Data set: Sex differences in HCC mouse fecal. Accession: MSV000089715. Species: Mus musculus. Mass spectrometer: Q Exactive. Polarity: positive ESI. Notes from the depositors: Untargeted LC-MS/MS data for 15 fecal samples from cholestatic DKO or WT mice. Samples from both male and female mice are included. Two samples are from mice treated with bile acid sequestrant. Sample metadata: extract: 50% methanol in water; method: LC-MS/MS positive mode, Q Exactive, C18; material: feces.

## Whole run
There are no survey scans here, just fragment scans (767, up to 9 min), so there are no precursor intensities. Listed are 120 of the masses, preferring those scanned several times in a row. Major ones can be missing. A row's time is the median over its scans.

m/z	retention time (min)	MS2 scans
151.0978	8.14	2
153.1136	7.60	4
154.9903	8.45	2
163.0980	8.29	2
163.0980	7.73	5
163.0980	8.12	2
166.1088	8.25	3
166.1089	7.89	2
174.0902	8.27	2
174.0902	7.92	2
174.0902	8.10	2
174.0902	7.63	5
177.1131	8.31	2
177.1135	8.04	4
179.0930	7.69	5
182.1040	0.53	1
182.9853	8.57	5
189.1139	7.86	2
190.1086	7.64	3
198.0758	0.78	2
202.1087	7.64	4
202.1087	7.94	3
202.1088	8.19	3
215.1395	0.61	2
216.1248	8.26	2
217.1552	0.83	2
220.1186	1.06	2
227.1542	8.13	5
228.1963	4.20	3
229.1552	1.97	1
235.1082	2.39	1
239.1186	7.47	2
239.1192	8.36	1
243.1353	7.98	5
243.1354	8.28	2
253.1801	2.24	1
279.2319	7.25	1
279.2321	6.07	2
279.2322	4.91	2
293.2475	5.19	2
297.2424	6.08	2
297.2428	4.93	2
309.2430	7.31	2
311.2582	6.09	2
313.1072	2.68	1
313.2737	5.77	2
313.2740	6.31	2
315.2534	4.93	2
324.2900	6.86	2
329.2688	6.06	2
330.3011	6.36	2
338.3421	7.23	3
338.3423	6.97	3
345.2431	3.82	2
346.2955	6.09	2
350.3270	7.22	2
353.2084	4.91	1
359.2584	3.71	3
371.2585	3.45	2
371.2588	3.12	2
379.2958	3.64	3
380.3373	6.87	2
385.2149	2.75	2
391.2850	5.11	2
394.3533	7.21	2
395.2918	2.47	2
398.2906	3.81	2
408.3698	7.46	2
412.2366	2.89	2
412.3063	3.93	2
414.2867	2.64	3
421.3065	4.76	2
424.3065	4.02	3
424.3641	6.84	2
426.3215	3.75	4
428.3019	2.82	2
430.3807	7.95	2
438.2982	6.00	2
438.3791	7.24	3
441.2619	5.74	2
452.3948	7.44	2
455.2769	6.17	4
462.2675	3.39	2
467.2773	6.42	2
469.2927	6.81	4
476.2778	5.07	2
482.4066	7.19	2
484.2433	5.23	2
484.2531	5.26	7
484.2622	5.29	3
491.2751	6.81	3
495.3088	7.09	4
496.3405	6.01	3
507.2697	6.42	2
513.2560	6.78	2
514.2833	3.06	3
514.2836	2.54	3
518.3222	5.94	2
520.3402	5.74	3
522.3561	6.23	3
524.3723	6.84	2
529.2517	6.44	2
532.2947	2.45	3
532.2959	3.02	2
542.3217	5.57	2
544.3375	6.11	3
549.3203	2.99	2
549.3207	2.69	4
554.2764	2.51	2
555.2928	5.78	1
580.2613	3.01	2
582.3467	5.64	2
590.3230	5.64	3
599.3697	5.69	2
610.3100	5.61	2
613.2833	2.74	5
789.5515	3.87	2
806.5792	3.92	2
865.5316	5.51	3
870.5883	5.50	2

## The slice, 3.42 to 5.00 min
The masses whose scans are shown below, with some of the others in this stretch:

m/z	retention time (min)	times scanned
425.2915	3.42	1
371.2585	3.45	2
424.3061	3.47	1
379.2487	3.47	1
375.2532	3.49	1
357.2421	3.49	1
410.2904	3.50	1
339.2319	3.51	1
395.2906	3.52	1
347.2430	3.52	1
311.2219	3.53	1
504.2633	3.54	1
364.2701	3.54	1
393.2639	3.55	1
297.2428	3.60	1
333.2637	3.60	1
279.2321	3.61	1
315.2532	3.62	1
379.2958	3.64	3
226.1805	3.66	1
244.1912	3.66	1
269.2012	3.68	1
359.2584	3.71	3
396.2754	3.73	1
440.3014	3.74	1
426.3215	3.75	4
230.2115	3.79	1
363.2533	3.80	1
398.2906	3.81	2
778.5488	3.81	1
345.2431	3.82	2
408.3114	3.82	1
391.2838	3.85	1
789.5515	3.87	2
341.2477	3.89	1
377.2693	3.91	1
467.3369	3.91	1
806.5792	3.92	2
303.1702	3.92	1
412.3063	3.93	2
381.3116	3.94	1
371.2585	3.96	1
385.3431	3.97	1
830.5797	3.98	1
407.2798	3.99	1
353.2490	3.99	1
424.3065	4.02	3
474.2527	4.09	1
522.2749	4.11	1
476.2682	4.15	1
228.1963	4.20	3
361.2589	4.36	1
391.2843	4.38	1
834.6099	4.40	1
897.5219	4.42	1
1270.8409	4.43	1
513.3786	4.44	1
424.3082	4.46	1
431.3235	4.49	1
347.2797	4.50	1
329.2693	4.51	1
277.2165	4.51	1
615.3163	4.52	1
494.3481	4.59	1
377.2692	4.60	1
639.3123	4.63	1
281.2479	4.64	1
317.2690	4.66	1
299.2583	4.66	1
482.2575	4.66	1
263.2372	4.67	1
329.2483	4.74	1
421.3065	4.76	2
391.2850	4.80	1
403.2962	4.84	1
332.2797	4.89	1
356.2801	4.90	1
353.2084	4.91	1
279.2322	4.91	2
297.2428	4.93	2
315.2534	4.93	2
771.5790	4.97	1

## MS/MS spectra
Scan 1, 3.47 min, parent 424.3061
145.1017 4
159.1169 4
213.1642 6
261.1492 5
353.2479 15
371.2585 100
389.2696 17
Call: Assigned ions: 389.2696 C24H37O4+, 371.2585 C24H35O3+, 353.2479 C24H33O2+, 213.1642 C16H21+, 159.1169 C12H15+, 145.1017 C11H13+. [M+NH4]+ of C24H38O5; probably 3-Dehydrocholic acid, CC(CCC(=O)O)C1CCC2C3C(O)CC4CC(=O)CCC4(C)C3CC(O)C12C or a near isomer. Confidence 0.80. Likely class: Steroids and steroid derivatives.
Structure candidates for C24H38O5 [M+NH4]+, most likely first: 3-Dehydrocholic acid, CC(CCC(=O)O)C1CCC2C3C(O)CC4CC(=O)CCC4(C)C3CC(O)C12C: 0.32; 6alpha,7alpha-Dihydroxy-3-oxo-5beta-cholan-24-oic Acid, CC(CCC(=O)O)C1CCC2C3C(O)C(O)C4CC(=O)CCC4(C)C3CCC12C: 0.06; 6beta,12alpha-Dihydroxy-3-oxo-5beta-cholan-24-oic Acid, CC(CCC(=O)O)C1CCC2C3CC(O)C4CC(=O)CCC4(C)C3CC(O)C12C: 0.05; CC(CCC(=O)O)C1CCC2C3CCC4CC(O)CC(=O)C4(C)C3CC(O)C12C: 0.05; something else: 0.52

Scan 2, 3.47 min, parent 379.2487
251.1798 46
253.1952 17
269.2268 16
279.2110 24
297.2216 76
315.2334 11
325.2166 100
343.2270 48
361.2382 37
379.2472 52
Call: Peaks explained: 343.2270 C22H31O3+, 325.2166 C22H29O2+, 297.2216 C21H29O+. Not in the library, but it fragments like 3a-7,12-diketo-cholanic-acid (CC(CCC(=O)O)C1CCC2C3C(=O)CC4CC(O)CCC4(C)C3CC(=O)C12C) offset by -26.0157 = -C2H2. 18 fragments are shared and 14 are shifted. Ion C22H35O5+, neutral C22H34O5. The scaffold is a hypothesis.

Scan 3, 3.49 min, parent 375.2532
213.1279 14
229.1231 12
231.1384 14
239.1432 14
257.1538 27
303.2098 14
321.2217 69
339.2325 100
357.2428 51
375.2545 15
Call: Fragments: 357.2428 C23H33O3+, 339.2325 C23H31O2+, 321.2217 C23H29O+, 257.1538 C17H21O2+, 231.1384 C15H19O2+, 213.1279 C15H17O+. Level 3: related to the [M+H-H2O]+ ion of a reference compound, CC(C=CC(=O)O)C1CCC2C3C(O)C(O)C4CC(O)CCC4(C)C3CCC12C, with -CH2 (-14.0157 Da). (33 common, 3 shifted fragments) That gives C23H35O4+. The link is tentative.

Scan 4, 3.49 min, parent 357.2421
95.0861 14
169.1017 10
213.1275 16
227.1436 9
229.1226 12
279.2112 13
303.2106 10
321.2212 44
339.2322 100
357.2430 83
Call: Assigned ions: 339.2322 C23H31O2+, 321.2212 C23H29O+. The ion is C23H33O3+. Confidence 1.00. Likely class: Steroids and steroid derivatives.

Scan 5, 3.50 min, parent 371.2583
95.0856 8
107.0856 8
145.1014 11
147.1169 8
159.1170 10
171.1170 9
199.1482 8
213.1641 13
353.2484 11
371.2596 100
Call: Appears at about the same time as scan 1, and together they fit one molecule, C24H38O5, as [M+NH4]+ there and [M+H-2H2O]+ here. That would make the ion C24H35O3+.

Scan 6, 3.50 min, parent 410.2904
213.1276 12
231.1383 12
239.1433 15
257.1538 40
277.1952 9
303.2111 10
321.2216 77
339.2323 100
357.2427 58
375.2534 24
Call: Assigned product ions: 375.2534 C23H35O4+, 357.2427 C23H33O3+, 339.2323 C23H31O2+, 321.2216 C23H29O+. Likely formula C23H36O5 ([M+NH4]+, ion C23H40NO5+). Confidence 0.98. Likely class: Steroids and steroid derivatives.
Structure candidates for C23H36O5 [M+NH4]+, most likely first: CC(CC(=O)O)C1CCC2C3C(=O)CC4CC(O)CCC4(C)C3CC(O)C12C: 0.48; CC12CCC(O)CC1CC(=O)C1C2CC(O)C2(C)C(CCCC(=O)O)CCC12: 0.05; CC(CCC(=O)O)C1CCC2C3C(O)CC4CC(O)CCC4(C)C3CC3OC312: 0.04; something else: 0.43

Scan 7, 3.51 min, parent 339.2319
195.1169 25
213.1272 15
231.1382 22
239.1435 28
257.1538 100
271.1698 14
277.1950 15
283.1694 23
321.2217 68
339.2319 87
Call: Assigned product ions: 321.2217 C23H29O+, 257.1538 C17H21O2+, 239.1435 C17H19O+. Tentative composition C23H31O2+. Confidence 0.81.

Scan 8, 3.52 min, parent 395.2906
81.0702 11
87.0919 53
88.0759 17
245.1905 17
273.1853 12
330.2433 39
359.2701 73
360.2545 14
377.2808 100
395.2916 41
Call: Fragments: 377.2808 C22H37N2O3+, 359.2701 C22H35N2O2+, 330.2433 C21H32NO2+, 87.0919 C4H11N2+. Likely formula C22H38N2O4 ([M+H]+, ion C22H39N2O4+). Confidence 0.80.

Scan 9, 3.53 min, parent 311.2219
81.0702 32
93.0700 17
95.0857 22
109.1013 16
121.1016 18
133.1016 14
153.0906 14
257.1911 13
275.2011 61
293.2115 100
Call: Assigned ions: 293.2115 C18H29O3+, 275.2011 C18H27O2+, 95.0857 C7H11+, 81.0702 C6H9+. The ion is C18H31O4+. Confidence 1.00. Likely class: Fatty Acyls.

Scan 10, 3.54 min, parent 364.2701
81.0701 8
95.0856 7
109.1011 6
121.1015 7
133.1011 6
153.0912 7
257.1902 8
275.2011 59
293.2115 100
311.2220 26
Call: Peaks explained: 311.2220 C18H31O4+, 293.2115 C18H29O3+, 275.2011 C18H27O2+, 81.0701 C6H9+. Likely formula C18H34O6 ([M+NH4]+, ion C18H38NO6+). Confidence 0.97. Likely class: Fatty Acyls.
Structure candidates for C18H34O6 [M+NH4]+, most likely first: Phloionic acid, O=C(O)CCCCCCCC(O)C(O)CCCCCCCC(=O)O: 0.46; something else: 0.54

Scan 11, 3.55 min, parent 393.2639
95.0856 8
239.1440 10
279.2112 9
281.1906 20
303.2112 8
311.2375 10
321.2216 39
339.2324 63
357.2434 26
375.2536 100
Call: Appears at about the same time as scan 6, and the two masses fit one molecule, C23H36O5, as [M+NH4]+ there and [M+H]+ here. That would make the ion C23H37O5+.
Structure candidates for C23H36O5 [M+H]+, most likely first: CC(CC(=O)O)C1CCC2C3C(=O)CC4CC(O)CCC4(C)C3CC(O)C12C: 0.17; 20,22-dihydrodigoxigenin, CC12CCC(O)CC1CCC1C2CC(O)C2(C)C(C3COC(=O)C3)CCC12O: 0.12; something else: 0.71

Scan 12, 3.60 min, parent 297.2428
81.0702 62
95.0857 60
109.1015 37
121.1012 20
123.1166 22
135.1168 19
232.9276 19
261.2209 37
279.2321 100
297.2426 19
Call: Fragments: 279.2321 C18H31O2+, 95.0857 C7H11+, 81.0702 C6H9+. The ion is C18H33O3+. Confidence 1.00.

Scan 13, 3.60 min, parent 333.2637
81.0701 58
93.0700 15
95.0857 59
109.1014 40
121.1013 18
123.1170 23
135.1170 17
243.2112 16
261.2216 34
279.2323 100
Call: Fragment formulas: 279.2323 C18H31O2+, 95.0857 C7H11+. Likely formula C18H36O5 ([M+H]+, ion C18H37O5+). Confidence 1.00. Likely class: Fatty Acyls.

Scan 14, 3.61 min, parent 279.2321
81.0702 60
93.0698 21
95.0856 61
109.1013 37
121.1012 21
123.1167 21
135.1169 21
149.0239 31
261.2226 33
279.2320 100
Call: Assigned product ions: 109.1013 C8H13+, 95.0856 C7H11+, 81.0702 C6H9+. The ion is C18H31O2+. Confidence 1.00. Likely class: Fatty Acyls. Possibly formed in the source.

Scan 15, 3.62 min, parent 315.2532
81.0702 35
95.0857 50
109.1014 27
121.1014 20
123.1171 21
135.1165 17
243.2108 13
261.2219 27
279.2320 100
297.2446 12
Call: Comes out with scan 13, and together they fit one molecule, C18H36O5, as [M+H]+ there and [M+H-H2O]+ here. The ion is then C18H35O4+.
Structure candidates for C18H34O4 [M+H]+, most likely first: 18-hydroxy-(9,10)-epoxy-octadecanoate, O=C(O)CCCCCCCC1OC1CCCCCCCCO: 0.10; something else: 0.90

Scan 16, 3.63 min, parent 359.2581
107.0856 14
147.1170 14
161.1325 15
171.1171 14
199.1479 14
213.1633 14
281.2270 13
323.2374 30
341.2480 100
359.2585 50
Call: The ion is C23H35O3+. Confidence 1.00. Likely class: Steroids and steroid derivatives.

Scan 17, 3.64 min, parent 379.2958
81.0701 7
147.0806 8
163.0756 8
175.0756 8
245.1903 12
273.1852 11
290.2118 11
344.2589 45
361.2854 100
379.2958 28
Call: Assigned ions: 361.2854 C22H37N2O2+, 344.2589 C22H34NO2+. Likely formula C22H38N2O3 ([M+H]+, ion C22H39N2O3+). Confidence 0.91.

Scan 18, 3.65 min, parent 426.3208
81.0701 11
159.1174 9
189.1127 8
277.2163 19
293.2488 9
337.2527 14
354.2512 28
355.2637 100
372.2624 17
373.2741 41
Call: Fragment formulas: 373.2741 C24H37O3+, 355.2637 C24H35O2+, 337.2527 C24H33O+, 81.0701 C6H9+. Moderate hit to cholic acid, CC(CCC(=O)O)C1CCC2C3C(O)CC4CC(O)CCC4(C)C3CC(O)C12C; C24H40O5 as [M+NH4]+. The formula is firmer than the structure. (Lipids and lipid-like molecules > Steroids and steroid derivatives)

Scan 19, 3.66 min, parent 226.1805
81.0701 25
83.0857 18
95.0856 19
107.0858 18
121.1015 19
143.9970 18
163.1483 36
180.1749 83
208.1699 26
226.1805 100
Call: Fragments: 180.1749 C12H22N+, 163.1483 C12H19+. The ion is C13H24NO2+. Confidence 1.00.

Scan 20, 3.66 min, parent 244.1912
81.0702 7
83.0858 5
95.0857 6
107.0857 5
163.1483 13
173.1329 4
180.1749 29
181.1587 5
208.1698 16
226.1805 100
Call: Assigned product ions: 226.1805 C13H24NO2+, 208.1698 C13H22NO+, 180.1749 C12H22N+, 163.1483 C12H19+, 95.0857 C7H11+, 81.0702 C6H9+. Likely formula C13H25NO3 ([M+H]+, ion C13H26NO3+). Confidence 0.99. Likely class: Fatty Acyls.
Structure candidates for C13H25NO3 [M+H]+, most likely first: 13-amino-13-oxotridecanoic acid, NC(=O)CCCCCCCCCCCC(=O)O (in silico): 0.21; something else: 0.79

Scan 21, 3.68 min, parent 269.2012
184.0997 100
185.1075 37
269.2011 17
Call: Tentatively 6PPD, CC(C)CC(C)Nc1ccc(Nc2ccccc2)cc1 (C18H24N2, [M+H]+). Confidence 0.65. Likely class: Organonitrogen compounds.
Structure candidates for C18H24N2 [M+H]+, most likely first: 6PPD, CC(C)CC(C)Nc1ccc(Nc2ccccc2)cc1: 0.65; something else: 0.35

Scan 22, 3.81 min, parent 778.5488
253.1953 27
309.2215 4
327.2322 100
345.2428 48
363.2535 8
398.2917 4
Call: Tentative composition C44H76NO10+. This ion alone may not settle the call. Confidence 0.59.

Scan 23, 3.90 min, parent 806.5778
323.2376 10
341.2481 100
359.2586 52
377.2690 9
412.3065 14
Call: [2M+NH4]+ of C23H38O5; probably Norcholic acid, CC(CC(=O)O)C1CCC2C3C(O)CC4CC(O)CCC4(C)C3CC(O)C12C or a near isomer. Confidence 0.84. Likely class: Steroids and steroid derivatives. This ion alone may not settle the call.

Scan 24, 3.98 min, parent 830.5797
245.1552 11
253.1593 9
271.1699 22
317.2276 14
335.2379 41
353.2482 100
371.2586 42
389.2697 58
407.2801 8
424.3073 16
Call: Tentatively 7-Ketodeoxycholic acid, CC(CCC(=O)O)C1CCC2C3C(=O)CC4CC(O)CCC4(C)C3CC(O)C12C or a related isomer (C24H38O5, [2M+NH4]+). Confidence 0.51. Likely class: Steroids and steroid derivatives. This ion alone may not settle the call.

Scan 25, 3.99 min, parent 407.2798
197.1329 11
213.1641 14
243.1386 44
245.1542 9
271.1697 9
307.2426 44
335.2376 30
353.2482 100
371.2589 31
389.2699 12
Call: Comes out with scan 24, and together they fit one molecule, C24H38O5, as [2M+NH4]+ there and [M+H]+ here. Going by this scan only: Neutral losses: H4O2 (two waters) to 371.2589. 3-alpha-7-beta-12-keto, C24H38O5, [M+H]+, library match (level 2). SMILES CC(CCC(=O)O)C1CCC2C3C(O)CC4CC(O)CCC4(C)C3CC(=O)C12C. Belongs to Lipids and lipid-like molecules / Steroids and steroid derivatives.

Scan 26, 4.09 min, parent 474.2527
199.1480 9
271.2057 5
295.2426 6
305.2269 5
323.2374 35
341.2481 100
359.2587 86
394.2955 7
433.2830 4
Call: Likely formula C23H36O7S ([M+NH4]+, ion C23H40NO7S+).

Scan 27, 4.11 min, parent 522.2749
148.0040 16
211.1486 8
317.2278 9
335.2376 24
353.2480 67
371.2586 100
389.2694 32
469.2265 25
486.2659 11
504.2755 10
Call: Assigned ions: 469.2265 C24H37O7S+, 211.1486 C16H19+. The ion is C24H44NO9S+.

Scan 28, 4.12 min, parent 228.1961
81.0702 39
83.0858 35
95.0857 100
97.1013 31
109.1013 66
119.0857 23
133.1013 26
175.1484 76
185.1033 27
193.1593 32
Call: Fragments: 193.1593 C13H21O+, 175.1484 C13H19+, 109.1013 C8H13+, 95.0857 C7H11+, 83.0858 C6H11+, 81.0702 C6H9+. The ion is C13H26NO2+. Confidence 1.00. Likely class: Fatty Acyls.

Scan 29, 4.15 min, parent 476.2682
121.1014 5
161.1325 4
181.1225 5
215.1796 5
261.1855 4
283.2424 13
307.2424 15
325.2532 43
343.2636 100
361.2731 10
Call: Peaks explained: 283.2424 C21H31+, 181.1225 C11H17O2+, 121.1014 C9H13+. Likely formula C23H38O7S ([M+NH4]+, ion C23H42NO7S+).

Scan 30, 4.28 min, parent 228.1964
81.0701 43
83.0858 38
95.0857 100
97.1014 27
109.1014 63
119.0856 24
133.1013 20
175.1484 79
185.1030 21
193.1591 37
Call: Fragment formulas: 175.1484 C13H19+, 109.1014 C8H13+, 95.0857 C7H11+, 81.0701 C6H9+. The ion is C13H26NO2+. Confidence 1.00. Likely class: Fatty Acyls.

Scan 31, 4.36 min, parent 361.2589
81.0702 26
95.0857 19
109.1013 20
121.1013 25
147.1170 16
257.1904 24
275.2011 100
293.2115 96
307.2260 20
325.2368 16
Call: Peaks explained: 293.2115 C18H29O3+, 275.2011 C18H27O2+, 121.1013 C9H13+, 81.0702 C6H9+. A weak lead: FA 18:1;O4 methyl ester, C19H36O6, [M+H]+. Confidence 0.56.

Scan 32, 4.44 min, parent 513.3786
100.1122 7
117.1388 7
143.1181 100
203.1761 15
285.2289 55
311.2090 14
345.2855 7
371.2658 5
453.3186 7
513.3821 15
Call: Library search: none. No formula scored well. By mass alone: 143.1181 C7H15N2O+, 117.1388 C6H17N2+, 100.1122 C6H14N+.

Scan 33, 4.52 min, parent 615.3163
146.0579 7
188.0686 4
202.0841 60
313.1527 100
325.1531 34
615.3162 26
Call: Assigned ions: 325.1531 C17H22N2NaO3+, 313.1527 C16H22N2NaO3+, 202.0841 C10H13NNaO2+, 188.0686 C9H11NNaO2+, 146.0579 C7H9NNaO+. Likely Urobilinogen, CCC1=C(C)C(Cc2[nH]c(Cc3[nH]c(CC4NC(=O)C(C)=C4CC)c(C)c3CCC(=O)O)c(CCC(=O)O)c2C)NC1=O (C33H44N4O6, [M+Na]+). Confidence 0.74. Likely class: Tetrapyrroles and derivatives.
Structure candidates for C33H44N4O6 [M+Na]+, most likely first: Urobilinogen, CCC1=C(C)C(Cc2[nH]c(Cc3[nH]c(CC4NC(=O)C(C)=C4CC)c(C)c3CCC(=O)O)c(CCC(=O)O)c2C)NC1=O: 0.74; CCC1=C(C)C(Cc2[nH]c(Cc3[nH]c(CC4NC(=O)C(CC)=C4C)c(C)c3CCC(=O)O)c(CCC(=O)O)c2C)NC1=O: 0.08; something else: 0.18

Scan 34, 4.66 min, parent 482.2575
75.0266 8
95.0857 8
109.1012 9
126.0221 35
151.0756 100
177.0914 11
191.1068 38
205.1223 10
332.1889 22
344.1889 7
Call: Likely formula C25H39NO6S ([M+H]+, ion C25H40NO6S+). Confidence 0.78.
Structure candidates for C25H39NO6S [M+H]+, most likely first: CC(=CCCC1(C)CCc2cc(O)c(C)c(C)c2O1)CCCC(C)C(=O)NCCS(=O)(=O)O (in silico): 0.15; something else: 0.85

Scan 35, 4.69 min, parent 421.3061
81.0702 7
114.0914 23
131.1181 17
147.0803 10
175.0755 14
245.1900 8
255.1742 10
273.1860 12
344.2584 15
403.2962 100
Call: Assigned ions: 403.2962 C24H39N2O3+, 344.2584 C22H34NO2+, 131.1181 C6H15N2O+, 114.0914 C6H12NO+. Likely formula C24H40N2O4 ([M+H]+, ion C24H41N2O4+). Confidence 0.80.

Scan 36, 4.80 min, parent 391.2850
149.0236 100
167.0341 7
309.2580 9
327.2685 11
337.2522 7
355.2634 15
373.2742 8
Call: Assigned ions: 355.2634 C24H35O2+, 327.2685 C23H35O+, 149.0236 C8H5O3+. Likely formula C24H38O4 ([M+H]+, ion C24H39O4+). Confidence 0.99.
Structure candidates for C24H38O4 [M+H]+, most likely first: 12-Ketolithocholic acid, CC(CCC(=O)O)C1CCC2C3CCC4CC(O)CCC4(C)C3CC(=O)C12C: 0.42; Dioctyl Phthalate, CCCCCCCCOC(=O)c1ccccc1C(=O)OCCCCCCCC: 0.05; Di-n-2-propylpentylphthalate, CCCC(CCC)COC(=O)c1ccccc1C(=O)OCC(CCC)CCC: 0.04; something else: 0.49

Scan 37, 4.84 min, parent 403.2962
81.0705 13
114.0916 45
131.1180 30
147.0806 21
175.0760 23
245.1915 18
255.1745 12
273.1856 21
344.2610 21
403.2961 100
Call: Appears at about the same time as scan 35, and together they fit one molecule, C24H40N2O4, as [M+H]+ there and [M+H-H2O]+ here. The ion is then C24H39N2O3+.

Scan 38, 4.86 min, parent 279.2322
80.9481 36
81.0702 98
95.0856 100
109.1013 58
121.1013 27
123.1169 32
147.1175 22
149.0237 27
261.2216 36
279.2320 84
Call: Assigned ions: 261.2216 C18H29O+, 123.1169 C9H15+, 121.1013 C9H13+, 109.1013 C8H13+, 95.0856 C7H11+, 81.0702 C6H9+. The ion is C18H31O2+. Confidence 1.00. Likely class: Fatty Acyls. Possibly formed in the source.

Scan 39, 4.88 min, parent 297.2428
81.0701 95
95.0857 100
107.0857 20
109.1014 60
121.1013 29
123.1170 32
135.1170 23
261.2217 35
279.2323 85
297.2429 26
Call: Assigned ions: 279.2323 C18H31O2+, 95.0857 C7H11+, 81.0701 C6H9+. The ion is C18H33O3+. Confidence 1.00.

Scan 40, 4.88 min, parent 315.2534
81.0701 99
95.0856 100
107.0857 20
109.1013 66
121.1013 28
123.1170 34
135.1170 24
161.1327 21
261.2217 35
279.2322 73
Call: Fragments: 279.2322 C18H31O2+, 109.1013 C8H13+, 95.0856 C7H11+, 81.0701 C6H9+. Likely formula C18H34O4 ([M+H]+, ion C18H35O4+). Confidence 0.82.
Structure candidates for C18H34O4 [M+H]+, most likely first: 18-hydroxy-(9,10)-epoxy-octadecanoate, O=C(O)CCCCCCCC1OC1CCCCCCCCO: 0.10; something else: 0.90

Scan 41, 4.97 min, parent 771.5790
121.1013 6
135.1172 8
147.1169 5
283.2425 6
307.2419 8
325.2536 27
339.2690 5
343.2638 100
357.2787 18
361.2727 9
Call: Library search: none. No formula scored well. By mass alone: 135.1172 C10H15+, 121.1013 C9H13+.

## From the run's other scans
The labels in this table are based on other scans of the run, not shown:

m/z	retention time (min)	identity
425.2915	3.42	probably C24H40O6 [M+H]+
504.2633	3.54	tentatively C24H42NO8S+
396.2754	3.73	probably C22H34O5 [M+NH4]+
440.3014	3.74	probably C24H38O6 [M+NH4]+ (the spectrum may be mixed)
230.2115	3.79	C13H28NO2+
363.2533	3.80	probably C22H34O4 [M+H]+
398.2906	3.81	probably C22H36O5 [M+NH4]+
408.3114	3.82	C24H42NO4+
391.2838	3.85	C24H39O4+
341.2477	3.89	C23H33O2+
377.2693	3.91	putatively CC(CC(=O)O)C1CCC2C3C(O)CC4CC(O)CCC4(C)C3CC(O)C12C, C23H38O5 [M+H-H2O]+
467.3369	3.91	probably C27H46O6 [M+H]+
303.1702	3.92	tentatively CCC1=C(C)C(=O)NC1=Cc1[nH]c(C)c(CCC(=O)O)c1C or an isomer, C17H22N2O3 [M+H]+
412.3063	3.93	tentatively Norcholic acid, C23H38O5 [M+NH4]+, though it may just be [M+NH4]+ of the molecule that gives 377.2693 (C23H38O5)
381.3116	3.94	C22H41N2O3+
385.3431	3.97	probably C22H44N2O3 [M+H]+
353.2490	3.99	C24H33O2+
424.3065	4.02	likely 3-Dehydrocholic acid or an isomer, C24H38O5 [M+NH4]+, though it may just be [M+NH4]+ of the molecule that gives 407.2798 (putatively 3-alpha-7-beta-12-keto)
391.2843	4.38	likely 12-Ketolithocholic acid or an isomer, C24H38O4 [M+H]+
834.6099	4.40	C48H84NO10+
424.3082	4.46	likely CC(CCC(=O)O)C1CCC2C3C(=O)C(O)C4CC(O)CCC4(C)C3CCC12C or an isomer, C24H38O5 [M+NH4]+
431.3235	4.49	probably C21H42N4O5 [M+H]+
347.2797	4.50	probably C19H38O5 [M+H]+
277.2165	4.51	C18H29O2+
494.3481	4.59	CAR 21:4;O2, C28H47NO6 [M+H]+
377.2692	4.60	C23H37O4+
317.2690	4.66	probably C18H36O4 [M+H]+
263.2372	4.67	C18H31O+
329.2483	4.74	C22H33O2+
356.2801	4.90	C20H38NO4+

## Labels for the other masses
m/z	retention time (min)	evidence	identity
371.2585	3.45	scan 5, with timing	probably [M+H-2H2O]+ of the molecule that gives 424.3061 (likely 3-Dehydrocholic acid or an isomer)
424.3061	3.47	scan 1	likely 3-Dehydrocholic acid or an isomer, C24H38O5 [M+NH4]+
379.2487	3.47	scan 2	C22H35O5+
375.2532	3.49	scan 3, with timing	probably [M+H-H2O]+ of the molecule that gives 393.2639 (C23H36O5)
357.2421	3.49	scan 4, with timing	probably [M+H-2H2O]+ of the molecule that gives 393.2639 (C23H36O5)
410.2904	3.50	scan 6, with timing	probably [M+NH4]+ of the molecule that gives 393.2639 (C23H36O5)
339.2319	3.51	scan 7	tentatively C23H31O2+
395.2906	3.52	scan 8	probably C22H38N2O4 [M+H]+
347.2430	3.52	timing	probably [M+H]+ of the molecule that gives 364.2701 (C18H34O6)
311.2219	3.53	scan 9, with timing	probably [M+H-2H2O]+ of the molecule that gives 364.2701 (C18H34O6)
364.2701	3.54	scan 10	probably C18H34O6 [M+NH4]+
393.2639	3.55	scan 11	probably C23H36O5 [M+H]+
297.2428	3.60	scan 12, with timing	probably [M+H-2H2O]+ of the molecule that gives 333.2637 (C18H36O5)
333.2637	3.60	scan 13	probably C18H36O5 [M+H]+
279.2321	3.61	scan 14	C18H31O2+
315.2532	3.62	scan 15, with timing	probably [M+H-H2O]+ of the molecule that gives 333.2637 (C18H36O5)
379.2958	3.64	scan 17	probably C22H38N2O3 [M+H]+
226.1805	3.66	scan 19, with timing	probably [M+H-H2O]+ of the molecule that gives 244.1912 (C13H25NO3)
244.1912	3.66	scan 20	probably C13H25NO3 [M+H]+
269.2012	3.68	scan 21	tentatively 6PPD, C18H24N2 [M+H]+, usually a lab contaminant
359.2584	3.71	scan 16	C23H35O3+
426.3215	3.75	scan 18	tentatively cholic acid or an isomer, C24H40O5 [M+NH4]+
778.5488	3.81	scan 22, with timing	probably [2M+NH4]+ of the molecule that gives 398.2906 (C22H36O5)
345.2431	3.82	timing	probably [M+H-H2O]+ of the molecule that gives 363.2533 (C22H34O4)
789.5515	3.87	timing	probably [2M+H]+ of the molecule that gives 377.2693 (C23H38O5)
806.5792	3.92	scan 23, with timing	likely Norcholic acid or an isomer, C23H38O5 [2M+NH4]+, though it may just be [2M+NH4]+ of the molecule that gives 377.2693 (C23H38O5)
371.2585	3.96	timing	probably [M+H-2H2O]+ of the molecule that gives 407.2798 (putatively 3-alpha-7-beta-12-keto)
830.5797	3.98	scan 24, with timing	tentatively 7-Ketodeoxycholic acid or an isomer, C24H38O5 [2M+NH4]+, though it may just be [2M+NH4]+ of the molecule that gives 407.2798 (putatively 3-alpha-7-beta-12-keto)
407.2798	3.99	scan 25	putatively 3-alpha-7-beta-12-keto, C24H38O5 [M+H]+
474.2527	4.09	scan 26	probably C23H36O7S [M+NH4]+
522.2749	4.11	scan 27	probably C24H44NO9S+
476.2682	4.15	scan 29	probably C23H38O7S [M+NH4]+
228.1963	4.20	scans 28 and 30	C13H26NO2+
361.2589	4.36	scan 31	tentatively FA 18:1;O4 methyl ester, C19H36O6 [M+H]+
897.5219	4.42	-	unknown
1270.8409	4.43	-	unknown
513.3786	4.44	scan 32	unknown
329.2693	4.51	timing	probably [M+H-H2O]+ of the molecule that gives 347.2797 (C19H38O5)
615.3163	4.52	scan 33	likely Urobilinogen, C33H44N4O6 [M+Na]+
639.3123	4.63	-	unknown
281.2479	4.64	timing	probably [M+H-2H2O]+ of the molecule that gives 317.2690 (C18H36O4)
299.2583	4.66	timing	probably [M+H-H2O]+ of the molecule that gives 317.2690 (C18H36O4)
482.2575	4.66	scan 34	probably C25H39NO6S [M+H]+
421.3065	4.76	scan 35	probably C24H40N2O4 [M+H]+
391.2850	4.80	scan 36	probably C24H38O4 [M+H]+
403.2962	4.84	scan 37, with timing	probably [M+H-H2O]+ of the molecule that gives 421.3065 (C24H40N2O4)
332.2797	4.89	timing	probably [M+NH4]+ of the molecule that gives 315.2534 (C18H34O4)
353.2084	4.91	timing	probably [M+K]+ of the molecule that gives 315.2534 (C18H34O4)
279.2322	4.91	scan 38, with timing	probably [M+H-2H2O]+ of the molecule that gives 315.2534 (C18H34O4)
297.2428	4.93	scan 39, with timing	probably [M+H-H2O]+ of the molecule that gives 315.2534 (C18H34O4)
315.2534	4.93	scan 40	probably C18H34O4 [M+H]+
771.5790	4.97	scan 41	unknown

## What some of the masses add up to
- At 3.47 min, 2 masses probably come from one molecule, likely 3-Dehydrocholic acid or an isomer (C24H38O5): 424.3061 [M+NH4]+ and 371.2585 [M+H-2H2O]+.
- At 3.54 min, 3 masses probably come from one molecule, C18H34O6: 364.2701 [M+NH4]+, 347.2430 [M+H]+ and 311.2219 [M+H-2H2O]+.
- At 3.55 min, 4 masses probably come from one molecule, C23H36O5: 393.2639 [M+H]+, 410.2904 [M+NH4]+, 375.2532 [M+H-H2O]+ and 357.2421 [M+H-2H2O]+.
- At 3.60 min, 3 masses probably come from one molecule, C18H36O5: 333.2637 [M+H]+, 315.2532 [M+H-H2O]+ and 297.2428 [M+H-2H2O]+.
- At 3.66 min, 2 masses probably come from one molecule, C13H25NO3: 244.1912 [M+H]+ and 226.1805 [M+H-H2O]+.
- At 3.80 min, 2 masses probably come from one molecule, C22H34O4: 363.2533 [M+H]+ and 345.2431 [M+H-H2O]+.
- At 3.81 min, 2 masses probably come from one molecule, C22H36O5: 398.2906 [M+NH4]+ and 778.5488 [2M+NH4]+.
- At 3.91 min, 2 masses probably come from one molecule, putatively CC(CC(=O)O)C1CCC2C3C(O)CC4CC(O)CCC4(C)C3CC(O)C12C (C23H38O5): 377.2693 [M+H-H2O]+ and 789.5515 [2M+H]+.
- At 3.99 min, 2 masses probably come from one molecule, putatively 3-alpha-7-beta-12-keto (C24H38O5): 407.2798 [M+H]+ and 371.2585 [M+H-2H2O]+.
- At 4.50 min, 2 masses probably come from one molecule, C19H38O5: 347.2797 [M+H]+ and 329.2693 [M+H-H2O]+.
- At 4.66 min, 3 masses probably come from one molecule, C18H36O4: 317.2690 [M+H]+, 299.2583 [M+H-H2O]+ and 281.2479 [M+H-2H2O]+.
- At 4.76 min, 2 masses probably come from one molecule, C24H40N2O4: 421.3065 [M+H]+ and 403.2962 [M+H-H2O]+.
- At 4.93 min, 5 masses probably come from one molecule, C18H34O4: 315.2534 [M+H]+, 332.2797 [M+NH4]+, 353.2084 [M+K]+, 297.2428 [M+H-H2O]+ and 279.2322 [M+H-2H2O]+.